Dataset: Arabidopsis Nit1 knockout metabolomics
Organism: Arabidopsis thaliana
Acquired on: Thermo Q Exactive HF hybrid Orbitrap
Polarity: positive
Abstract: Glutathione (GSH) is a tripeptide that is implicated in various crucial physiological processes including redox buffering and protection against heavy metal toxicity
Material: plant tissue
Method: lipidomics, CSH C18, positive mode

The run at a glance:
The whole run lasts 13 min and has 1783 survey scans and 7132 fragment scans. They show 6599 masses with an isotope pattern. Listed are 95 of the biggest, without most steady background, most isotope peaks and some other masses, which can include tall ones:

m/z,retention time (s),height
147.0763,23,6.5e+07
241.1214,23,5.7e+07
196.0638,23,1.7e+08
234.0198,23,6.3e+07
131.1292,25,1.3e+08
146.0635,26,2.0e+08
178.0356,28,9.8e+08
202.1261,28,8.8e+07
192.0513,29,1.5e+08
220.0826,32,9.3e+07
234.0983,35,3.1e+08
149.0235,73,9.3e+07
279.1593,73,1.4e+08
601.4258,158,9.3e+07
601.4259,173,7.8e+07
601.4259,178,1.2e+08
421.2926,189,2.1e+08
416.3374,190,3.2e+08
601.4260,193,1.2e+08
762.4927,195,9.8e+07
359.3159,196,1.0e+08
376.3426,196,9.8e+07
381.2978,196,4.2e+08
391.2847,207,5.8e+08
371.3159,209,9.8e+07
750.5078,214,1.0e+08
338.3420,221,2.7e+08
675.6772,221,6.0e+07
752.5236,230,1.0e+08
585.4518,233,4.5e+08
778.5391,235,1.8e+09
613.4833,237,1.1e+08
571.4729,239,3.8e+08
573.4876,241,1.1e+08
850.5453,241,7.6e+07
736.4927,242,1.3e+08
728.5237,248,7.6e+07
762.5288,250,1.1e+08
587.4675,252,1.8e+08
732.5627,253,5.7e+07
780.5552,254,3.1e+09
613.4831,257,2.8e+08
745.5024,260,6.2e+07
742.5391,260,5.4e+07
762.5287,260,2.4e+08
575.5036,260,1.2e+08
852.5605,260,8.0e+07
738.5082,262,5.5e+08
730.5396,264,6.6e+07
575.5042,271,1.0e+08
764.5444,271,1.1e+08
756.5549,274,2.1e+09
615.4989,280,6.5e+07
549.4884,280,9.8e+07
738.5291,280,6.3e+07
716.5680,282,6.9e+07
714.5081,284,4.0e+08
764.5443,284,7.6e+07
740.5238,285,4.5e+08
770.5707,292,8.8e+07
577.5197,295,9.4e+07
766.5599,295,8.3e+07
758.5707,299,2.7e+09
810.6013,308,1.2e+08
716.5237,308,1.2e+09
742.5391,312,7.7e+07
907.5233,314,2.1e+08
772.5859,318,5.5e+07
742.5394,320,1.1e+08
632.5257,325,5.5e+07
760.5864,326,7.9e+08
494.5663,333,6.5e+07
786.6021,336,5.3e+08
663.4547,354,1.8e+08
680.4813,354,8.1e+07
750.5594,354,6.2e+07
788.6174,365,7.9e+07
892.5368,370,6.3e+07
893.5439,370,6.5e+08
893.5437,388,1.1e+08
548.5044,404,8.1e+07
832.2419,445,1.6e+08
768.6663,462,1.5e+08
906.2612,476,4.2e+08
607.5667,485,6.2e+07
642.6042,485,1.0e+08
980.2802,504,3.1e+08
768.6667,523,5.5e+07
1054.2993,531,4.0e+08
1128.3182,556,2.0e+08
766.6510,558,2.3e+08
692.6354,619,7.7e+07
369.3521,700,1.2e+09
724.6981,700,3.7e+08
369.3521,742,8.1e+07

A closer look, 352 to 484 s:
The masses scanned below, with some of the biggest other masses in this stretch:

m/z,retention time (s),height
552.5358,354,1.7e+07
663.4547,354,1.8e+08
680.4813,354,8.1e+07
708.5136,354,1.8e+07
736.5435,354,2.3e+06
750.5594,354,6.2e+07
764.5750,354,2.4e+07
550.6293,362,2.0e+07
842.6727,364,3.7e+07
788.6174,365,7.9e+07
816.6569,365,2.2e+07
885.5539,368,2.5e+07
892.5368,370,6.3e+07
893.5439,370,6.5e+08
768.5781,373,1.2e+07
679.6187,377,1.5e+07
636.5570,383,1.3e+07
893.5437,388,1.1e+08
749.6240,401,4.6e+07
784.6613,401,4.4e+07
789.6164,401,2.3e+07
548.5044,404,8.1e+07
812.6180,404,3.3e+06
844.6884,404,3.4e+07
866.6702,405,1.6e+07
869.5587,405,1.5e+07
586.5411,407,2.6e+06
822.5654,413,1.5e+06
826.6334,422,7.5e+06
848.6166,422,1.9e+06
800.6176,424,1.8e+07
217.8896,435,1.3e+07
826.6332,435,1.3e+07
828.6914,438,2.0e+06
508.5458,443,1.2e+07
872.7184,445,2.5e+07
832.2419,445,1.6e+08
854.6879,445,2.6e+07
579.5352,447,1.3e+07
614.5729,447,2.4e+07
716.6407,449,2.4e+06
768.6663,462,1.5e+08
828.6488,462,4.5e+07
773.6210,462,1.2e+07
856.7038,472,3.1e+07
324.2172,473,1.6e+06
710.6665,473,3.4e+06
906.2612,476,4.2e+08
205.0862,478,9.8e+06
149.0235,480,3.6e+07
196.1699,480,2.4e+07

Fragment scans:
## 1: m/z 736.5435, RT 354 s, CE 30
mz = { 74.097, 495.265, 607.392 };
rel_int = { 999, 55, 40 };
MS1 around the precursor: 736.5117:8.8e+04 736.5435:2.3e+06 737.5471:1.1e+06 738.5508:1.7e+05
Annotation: By mass alone: 74.097 C4H12N+. Ranked ion formulas (unconfirmed): C46H75NO4P+, score 0.37.

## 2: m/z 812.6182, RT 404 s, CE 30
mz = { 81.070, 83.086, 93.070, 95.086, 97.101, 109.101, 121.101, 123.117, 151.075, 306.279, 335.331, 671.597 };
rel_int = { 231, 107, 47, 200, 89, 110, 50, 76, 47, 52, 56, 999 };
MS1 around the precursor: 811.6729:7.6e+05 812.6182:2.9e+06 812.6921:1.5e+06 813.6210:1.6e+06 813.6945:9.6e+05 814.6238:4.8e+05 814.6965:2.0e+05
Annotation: Lipid: PE 41:3 (C46H86NO8P, [M+H]+).
Peaks:
- 81.070 C6H9+
- 83.086 C6H11+
- 93.070 C7H9+
- 95.086 C7H11+
- 97.101 C7H13+
- 109.101 C8H13+
- 121.101 C9H13+
- 123.117 C9H15+
- 151.075 C9H11O2+
- 306.279 C20H36NO+
- 335.331 C23H43O+
- 671.597 C44H79O4+

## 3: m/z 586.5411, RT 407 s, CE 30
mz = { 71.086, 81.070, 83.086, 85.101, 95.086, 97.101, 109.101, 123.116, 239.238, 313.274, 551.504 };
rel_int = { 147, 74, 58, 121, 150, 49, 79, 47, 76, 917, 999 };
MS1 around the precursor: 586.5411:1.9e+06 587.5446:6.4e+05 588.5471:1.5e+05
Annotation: diacylglycerol; DG 16:0_16:0; C35H68O5; [M+NH4]+.
Peaks:
- 71.086 C5H11+
- 81.070 C6H9+
- 83.086 C6H11+
- 85.101 C6H13+
- 95.086 C7H11+
- 97.101 C7H13+
- 109.101 C8H13+
- 123.116 C9H15+
- 239.238 C16H31O+
- 313.274 C19H37O3+
- 551.504 C35H67O4+ loss of H2O + NH3

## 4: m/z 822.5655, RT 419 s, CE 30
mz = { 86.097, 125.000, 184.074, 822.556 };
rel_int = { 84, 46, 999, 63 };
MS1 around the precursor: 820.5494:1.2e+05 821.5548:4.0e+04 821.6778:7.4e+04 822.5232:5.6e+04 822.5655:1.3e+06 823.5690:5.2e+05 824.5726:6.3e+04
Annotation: Ion C46H81NO9P+, likely [M+H]+ of C46H80NO9P; structure open. Likely class: Glycerophospholipids.
Peaks:
- 86.097 C5H12N+
- 125.000 C2H6O4P+
- 184.074 C5H15NO4P+
- 822.556 precursor

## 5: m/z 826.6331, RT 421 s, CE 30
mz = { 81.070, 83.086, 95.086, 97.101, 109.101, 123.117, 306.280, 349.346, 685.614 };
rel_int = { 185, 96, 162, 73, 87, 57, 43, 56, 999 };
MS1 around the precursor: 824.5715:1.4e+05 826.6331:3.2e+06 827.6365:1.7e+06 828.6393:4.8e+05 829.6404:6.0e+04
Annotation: PE 42:3, C47H88NO8P, [M+H]+; phosphatidylethanolamine by its class-specific fragments.
Peaks:
- 81.070 C6H9+
- 83.086 C6H11+
- 95.086 C7H11+
- 97.101 C7H13+
- 109.101 C8H13+
- 123.117 C9H15+
- 306.280 C20H36NO+
- 349.346 C24H45O+
- 685.614 C45H81O4+

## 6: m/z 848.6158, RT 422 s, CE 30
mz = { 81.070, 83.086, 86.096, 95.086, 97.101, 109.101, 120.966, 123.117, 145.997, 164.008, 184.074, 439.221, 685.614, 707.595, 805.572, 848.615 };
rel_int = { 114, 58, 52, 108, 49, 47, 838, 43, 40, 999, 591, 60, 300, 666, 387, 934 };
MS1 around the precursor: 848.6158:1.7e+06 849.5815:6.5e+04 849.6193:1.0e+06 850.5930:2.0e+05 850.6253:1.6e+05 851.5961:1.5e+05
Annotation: Comes out with scan 5, and together they fit one molecule, C47H88NO8P, as [M+H]+ there and [M+Na]+ here. That would make the ion C47H88NNaO8P+.
Peaks:
- 81.070 C6H9+
- 83.086 C6H11+
- 86.096 C5H12N+
- 95.086 C7H11+
- 97.101 C7H13+
- 109.101 C8H13+
- 123.117 C9H15+
- 145.997 C2H6NNaO3P+
- 164.008 C2H8NNaO4P+
- 439.221 C21H37NaO6P+
- 685.614 C45H81O4+
- 707.595 C45H80NaO4+
- 805.572 C45H83NaO8P+ loss of C2H5N
- 848.615 precursor

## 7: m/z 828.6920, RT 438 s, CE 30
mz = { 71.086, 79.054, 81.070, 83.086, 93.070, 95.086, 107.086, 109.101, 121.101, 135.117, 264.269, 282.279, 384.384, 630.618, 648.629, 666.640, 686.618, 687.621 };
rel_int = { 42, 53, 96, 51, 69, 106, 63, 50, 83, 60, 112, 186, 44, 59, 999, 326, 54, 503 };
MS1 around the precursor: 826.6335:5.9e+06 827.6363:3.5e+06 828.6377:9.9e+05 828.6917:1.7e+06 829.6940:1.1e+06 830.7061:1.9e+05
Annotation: [M+H]+ of HexCer 42:1;O3, C48H93NO9.
Peaks:
- 71.086 C5H11+
- 79.054 C6H7+
- 81.070 C6H9+
- 83.086 C6H11+
- 93.070 C7H9+
- 95.086 C7H11+
- 107.086 C8H11+
- 109.101 C8H13+
- 121.101 C9H13+
- 135.117 C10H15+
- 264.269 C18H34N+
- 282.279 C18H36NO+
- 384.384 C24H50NO2+
- 630.618 C42H80NO2+
- 648.629 C42H82NO3+
- 666.640 C42H84NO4+

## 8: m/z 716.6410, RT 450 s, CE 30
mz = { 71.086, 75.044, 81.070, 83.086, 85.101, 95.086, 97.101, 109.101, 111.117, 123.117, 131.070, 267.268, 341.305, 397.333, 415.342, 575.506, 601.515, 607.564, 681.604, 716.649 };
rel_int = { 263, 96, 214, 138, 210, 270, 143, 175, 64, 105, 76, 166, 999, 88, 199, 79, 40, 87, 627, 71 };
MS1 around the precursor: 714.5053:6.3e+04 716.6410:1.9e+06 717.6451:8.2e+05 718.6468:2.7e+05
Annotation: Ion formula C42H86NO7+; adduct and structure open.
Peaks:
- 71.086 C5H11+
- 75.044 C3H7O2+
- 81.070 C6H9+
- 83.086 C6H11+
- 85.101 C6H13+
- 95.086 C7H11+
- 97.101 C7H13+
- 109.101 C8H13+
- 111.117 C8H15+
- 123.117 C9H15+
- 131.070 C6H11O3+
- 267.268 C18H35O+
- 341.305 C21H41O3+
- 415.342 C24H47O5+
- 681.604 C42H81O6+ loss of H2O + NH3
- 716.649 precursor

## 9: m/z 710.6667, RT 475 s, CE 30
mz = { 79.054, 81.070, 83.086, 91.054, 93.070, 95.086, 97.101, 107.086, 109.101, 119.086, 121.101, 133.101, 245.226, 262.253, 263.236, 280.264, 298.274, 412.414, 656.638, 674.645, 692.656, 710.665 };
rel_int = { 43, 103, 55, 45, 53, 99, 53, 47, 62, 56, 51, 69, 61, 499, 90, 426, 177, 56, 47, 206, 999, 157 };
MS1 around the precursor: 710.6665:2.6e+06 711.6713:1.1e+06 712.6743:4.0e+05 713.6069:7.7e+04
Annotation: Ion C44H88NO5+, likely [M+H]+ of C44H87NO5; structure open. Likely class: Sphingolipids.
Peaks:
- 79.054 C6H7+
- 81.070 C6H9+
- 83.086 C6H11+
- 91.054 C7H7+
- 93.070 C7H9+
- 95.086 C7H11+
- 97.101 C7H13+
- 107.086 C8H11+
- 109.101 C8H13+
- 119.086 C9H11+
- 121.101 C9H13+
- 133.101 C10H13+
- 245.226 C18H29+
- 262.253 C18H32N+
- 263.236 C18H31O+
- 280.264 C18H34NO+
- 298.274 C18H36NO2+
- 674.645 C44H84NO3+ loss of 2 H2O
- 692.656 C44H86NO4+ loss of H2O
- 710.665 precursor

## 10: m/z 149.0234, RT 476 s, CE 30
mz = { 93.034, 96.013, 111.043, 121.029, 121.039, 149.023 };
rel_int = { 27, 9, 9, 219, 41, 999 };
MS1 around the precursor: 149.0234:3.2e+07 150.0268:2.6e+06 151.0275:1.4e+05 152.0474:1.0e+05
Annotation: Ion formula C8H5O3+; adduct and structure open.
Peaks:
- 93.034 C6H5O+ loss of C2O2
- 121.029 C7H5O2+ loss of CO
- 149.023 precursor

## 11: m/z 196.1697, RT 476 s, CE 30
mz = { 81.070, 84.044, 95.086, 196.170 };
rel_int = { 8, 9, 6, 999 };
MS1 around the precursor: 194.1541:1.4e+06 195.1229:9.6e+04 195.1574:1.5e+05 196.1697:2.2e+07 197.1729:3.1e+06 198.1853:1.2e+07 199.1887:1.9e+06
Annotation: Ion formula C12H22NO+; adduct and structure open.
Peaks:
- 81.070 C6H9+
- 84.044 C4H6NO+
- 95.086 C7H11+
- 196.170 precursor

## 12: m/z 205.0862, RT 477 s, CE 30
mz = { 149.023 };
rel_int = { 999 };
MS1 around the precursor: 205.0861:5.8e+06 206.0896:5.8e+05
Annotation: Ion formula C12H13O3+; adduct and structure open. Possibly formed in the source.
Peaks:
- 149.023 C8H5O3+ loss of C4H8

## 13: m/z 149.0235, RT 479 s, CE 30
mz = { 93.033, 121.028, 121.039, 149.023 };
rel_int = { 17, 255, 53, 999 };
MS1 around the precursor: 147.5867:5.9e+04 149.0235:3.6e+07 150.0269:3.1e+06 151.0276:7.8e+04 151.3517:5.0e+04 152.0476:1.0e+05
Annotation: Ion formula C8H5O3+; adduct and structure open.
Peaks:
- 93.033 C6H5O+ loss of C2O2
- 121.028 C7H5O2+ loss of CO
- 149.023 precursor

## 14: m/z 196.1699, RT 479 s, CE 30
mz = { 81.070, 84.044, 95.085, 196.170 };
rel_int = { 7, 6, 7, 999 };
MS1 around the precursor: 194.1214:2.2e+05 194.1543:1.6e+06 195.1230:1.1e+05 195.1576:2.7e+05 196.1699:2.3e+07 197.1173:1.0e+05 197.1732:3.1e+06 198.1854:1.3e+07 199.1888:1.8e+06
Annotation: Ion formula C12H22NO+; adduct and structure open.
Peaks:
- 81.070 C6H9+
- 84.044 C4H6NO+
- 95.085 C7H11+
- 196.170 precursor

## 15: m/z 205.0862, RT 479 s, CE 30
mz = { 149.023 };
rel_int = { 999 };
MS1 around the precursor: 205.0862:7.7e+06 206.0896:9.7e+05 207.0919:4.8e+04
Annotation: Ion formula C12H13O3+; adduct and structure open.
Peaks:
- 149.023 C8H5O3+ loss of C4H8

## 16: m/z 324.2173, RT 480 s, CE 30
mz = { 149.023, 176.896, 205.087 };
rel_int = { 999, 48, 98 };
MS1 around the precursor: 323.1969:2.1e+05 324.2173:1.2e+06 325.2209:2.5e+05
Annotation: Ion formula C18H30NO4+; adduct and structure open.
Peaks:
- 149.023 C8H5O3+
Structure candidates for C18H26O4 [M+NH4]+, most likely first:
- Dipentyl phthalate, CCCCCOC(=O)c1ccccc1C(=O)OCCCCC, p=0.10
- none of these, p=0.90

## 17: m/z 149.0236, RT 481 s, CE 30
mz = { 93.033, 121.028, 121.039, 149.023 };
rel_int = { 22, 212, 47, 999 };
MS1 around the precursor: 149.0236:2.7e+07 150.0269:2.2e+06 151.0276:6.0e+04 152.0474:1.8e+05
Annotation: Ion formula C8H5O3+; adduct and structure open.
Peaks:
- 93.033 C6H5O+ loss of C2O2
- 121.028 C7H5O2+ loss of CO
- 149.023 precursor

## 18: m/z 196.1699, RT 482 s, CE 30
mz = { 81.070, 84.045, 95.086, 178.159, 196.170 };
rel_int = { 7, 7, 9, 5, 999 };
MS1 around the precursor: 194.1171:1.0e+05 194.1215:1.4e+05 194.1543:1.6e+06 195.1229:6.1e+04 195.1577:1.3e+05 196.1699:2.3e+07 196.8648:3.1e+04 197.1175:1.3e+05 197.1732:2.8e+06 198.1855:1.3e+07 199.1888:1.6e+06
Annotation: Ion formula C12H22NO+; adduct and structure open.
Peaks:
- 81.070 C6H9+
- 84.045 C4H6NO+
- 95.086 C7H11+
- 178.159 C12H20N+ loss of H2O
- 196.170 precursor

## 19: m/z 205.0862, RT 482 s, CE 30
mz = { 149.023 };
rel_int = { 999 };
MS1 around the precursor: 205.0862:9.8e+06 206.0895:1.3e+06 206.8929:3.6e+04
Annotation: Ion formula C12H13O3+; adduct and structure open.
Peaks:
- 149.023 C8H5O3+ loss of C4H8

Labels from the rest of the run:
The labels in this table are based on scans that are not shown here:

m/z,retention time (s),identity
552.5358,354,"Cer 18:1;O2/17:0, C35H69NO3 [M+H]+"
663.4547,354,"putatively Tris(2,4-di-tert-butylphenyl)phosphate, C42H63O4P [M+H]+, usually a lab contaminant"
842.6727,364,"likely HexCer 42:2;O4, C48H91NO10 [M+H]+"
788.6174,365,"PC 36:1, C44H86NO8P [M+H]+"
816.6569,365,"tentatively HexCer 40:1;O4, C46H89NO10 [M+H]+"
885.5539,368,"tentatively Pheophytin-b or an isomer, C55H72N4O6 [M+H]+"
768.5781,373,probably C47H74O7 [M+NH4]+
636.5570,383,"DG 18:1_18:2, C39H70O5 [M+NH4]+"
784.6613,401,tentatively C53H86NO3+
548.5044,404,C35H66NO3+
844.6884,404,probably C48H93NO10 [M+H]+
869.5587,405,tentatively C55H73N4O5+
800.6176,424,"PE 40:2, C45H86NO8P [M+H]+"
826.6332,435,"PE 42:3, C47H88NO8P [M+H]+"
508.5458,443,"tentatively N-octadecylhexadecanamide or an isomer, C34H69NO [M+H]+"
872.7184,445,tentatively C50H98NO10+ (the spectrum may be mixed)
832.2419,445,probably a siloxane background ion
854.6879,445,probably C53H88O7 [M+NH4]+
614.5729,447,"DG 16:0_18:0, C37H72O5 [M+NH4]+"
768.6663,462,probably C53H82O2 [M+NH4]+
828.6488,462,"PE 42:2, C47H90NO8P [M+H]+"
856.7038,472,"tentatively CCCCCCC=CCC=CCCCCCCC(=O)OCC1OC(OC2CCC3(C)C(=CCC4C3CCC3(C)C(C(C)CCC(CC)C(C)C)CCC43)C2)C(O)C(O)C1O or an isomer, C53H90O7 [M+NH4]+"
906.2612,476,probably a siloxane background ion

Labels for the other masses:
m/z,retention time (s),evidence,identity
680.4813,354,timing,"probably [M+NH4]+ of the molecule that gives 663.4547 (putatively Tris(2,4-di-tert-butylphenyl)phosphate), usually a lab contaminant"
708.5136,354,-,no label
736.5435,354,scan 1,no label
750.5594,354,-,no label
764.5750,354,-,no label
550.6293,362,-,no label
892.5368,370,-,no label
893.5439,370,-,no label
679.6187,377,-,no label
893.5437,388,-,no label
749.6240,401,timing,probably [M+H-H2O]+ of the molecule that gives 784.6613 (tentatively C53H82O3)
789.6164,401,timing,probably [M+Na]+ of the molecule that gives 784.6613 (tentatively C53H82O3)
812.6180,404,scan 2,"PE 41:3, C46H86NO8P [M+H]+"
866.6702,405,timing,probably [M+Na]+ of the molecule that gives 844.6884 (C48H93NO10)
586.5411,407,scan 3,"DG 16:0_16:0, C35H68O5 [M+NH4]+"
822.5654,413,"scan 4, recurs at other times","probably C46H80NO9P [M+H]+ (perhaps background, or a peak's tail)"
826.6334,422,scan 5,"PE 42:3, C47H88NO8P [M+H]+"
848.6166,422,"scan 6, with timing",probably [M+Na]+ of the molecule that gives 826.6334 (PE 42:3)
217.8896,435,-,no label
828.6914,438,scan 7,"HexCer 42:1;O3, C48H93NO9 [M+H]+"
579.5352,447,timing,probably [M+H-H2O]+ of the molecule that gives 614.5729 (DG 16:0_18:0)
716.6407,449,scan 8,C42H86NO7+
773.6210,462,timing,probably [M+Na]+ of the molecule that gives 768.6663 (C53H82O2)
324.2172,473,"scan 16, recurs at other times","C18H30NO4+ (perhaps background, or a peak's tail)"
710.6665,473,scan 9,probably C44H87NO5 [M+H]+
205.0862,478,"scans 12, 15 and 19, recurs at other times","C12H13O3+ (perhaps background, or a peak's tail)"
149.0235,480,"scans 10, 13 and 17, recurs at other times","C8H5O3+ (perhaps background, or a peak's tail)"
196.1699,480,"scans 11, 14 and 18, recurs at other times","C12H22NO+ (perhaps background, or a peak's tail)"

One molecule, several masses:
- At 354 s, 2 masses probably come from one molecule, putatively Tris(2,4-di-tert-butylphenyl)phosphate (C42H63O4P), usually a lab contaminant: 663.4547 [M+H]+ and 680.4813 [M+NH4]+.
- At 401 s, 3 masses probably come from one molecule, C53H82O3: 784.6613 [M+NH4]+, 789.6164 [M+Na]+ and 749.6240 [M+H-H2O]+.
- At 404 s, 2 masses probably come from one molecule, C48H93NO10: 844.6884 [M+H]+ and 866.6702 [M+Na]+.
- At 422 s, 2 masses probably come from one molecule, PE 42:3 (C47H88NO8P): 826.6334 [M+H]+ and 848.6166 [M+Na]+.
- At 447 s, 2 masses probably come from one molecule, DG 16:0_18:0 (C37H72O5): 614.5729 [M+NH4]+ and 579.5352 [M+H-H2O]+.
- At 462 s, 2 masses probably come from one molecule, C53H82O2: 768.6663 [M+NH4]+ and 773.6210 [M+Na]+.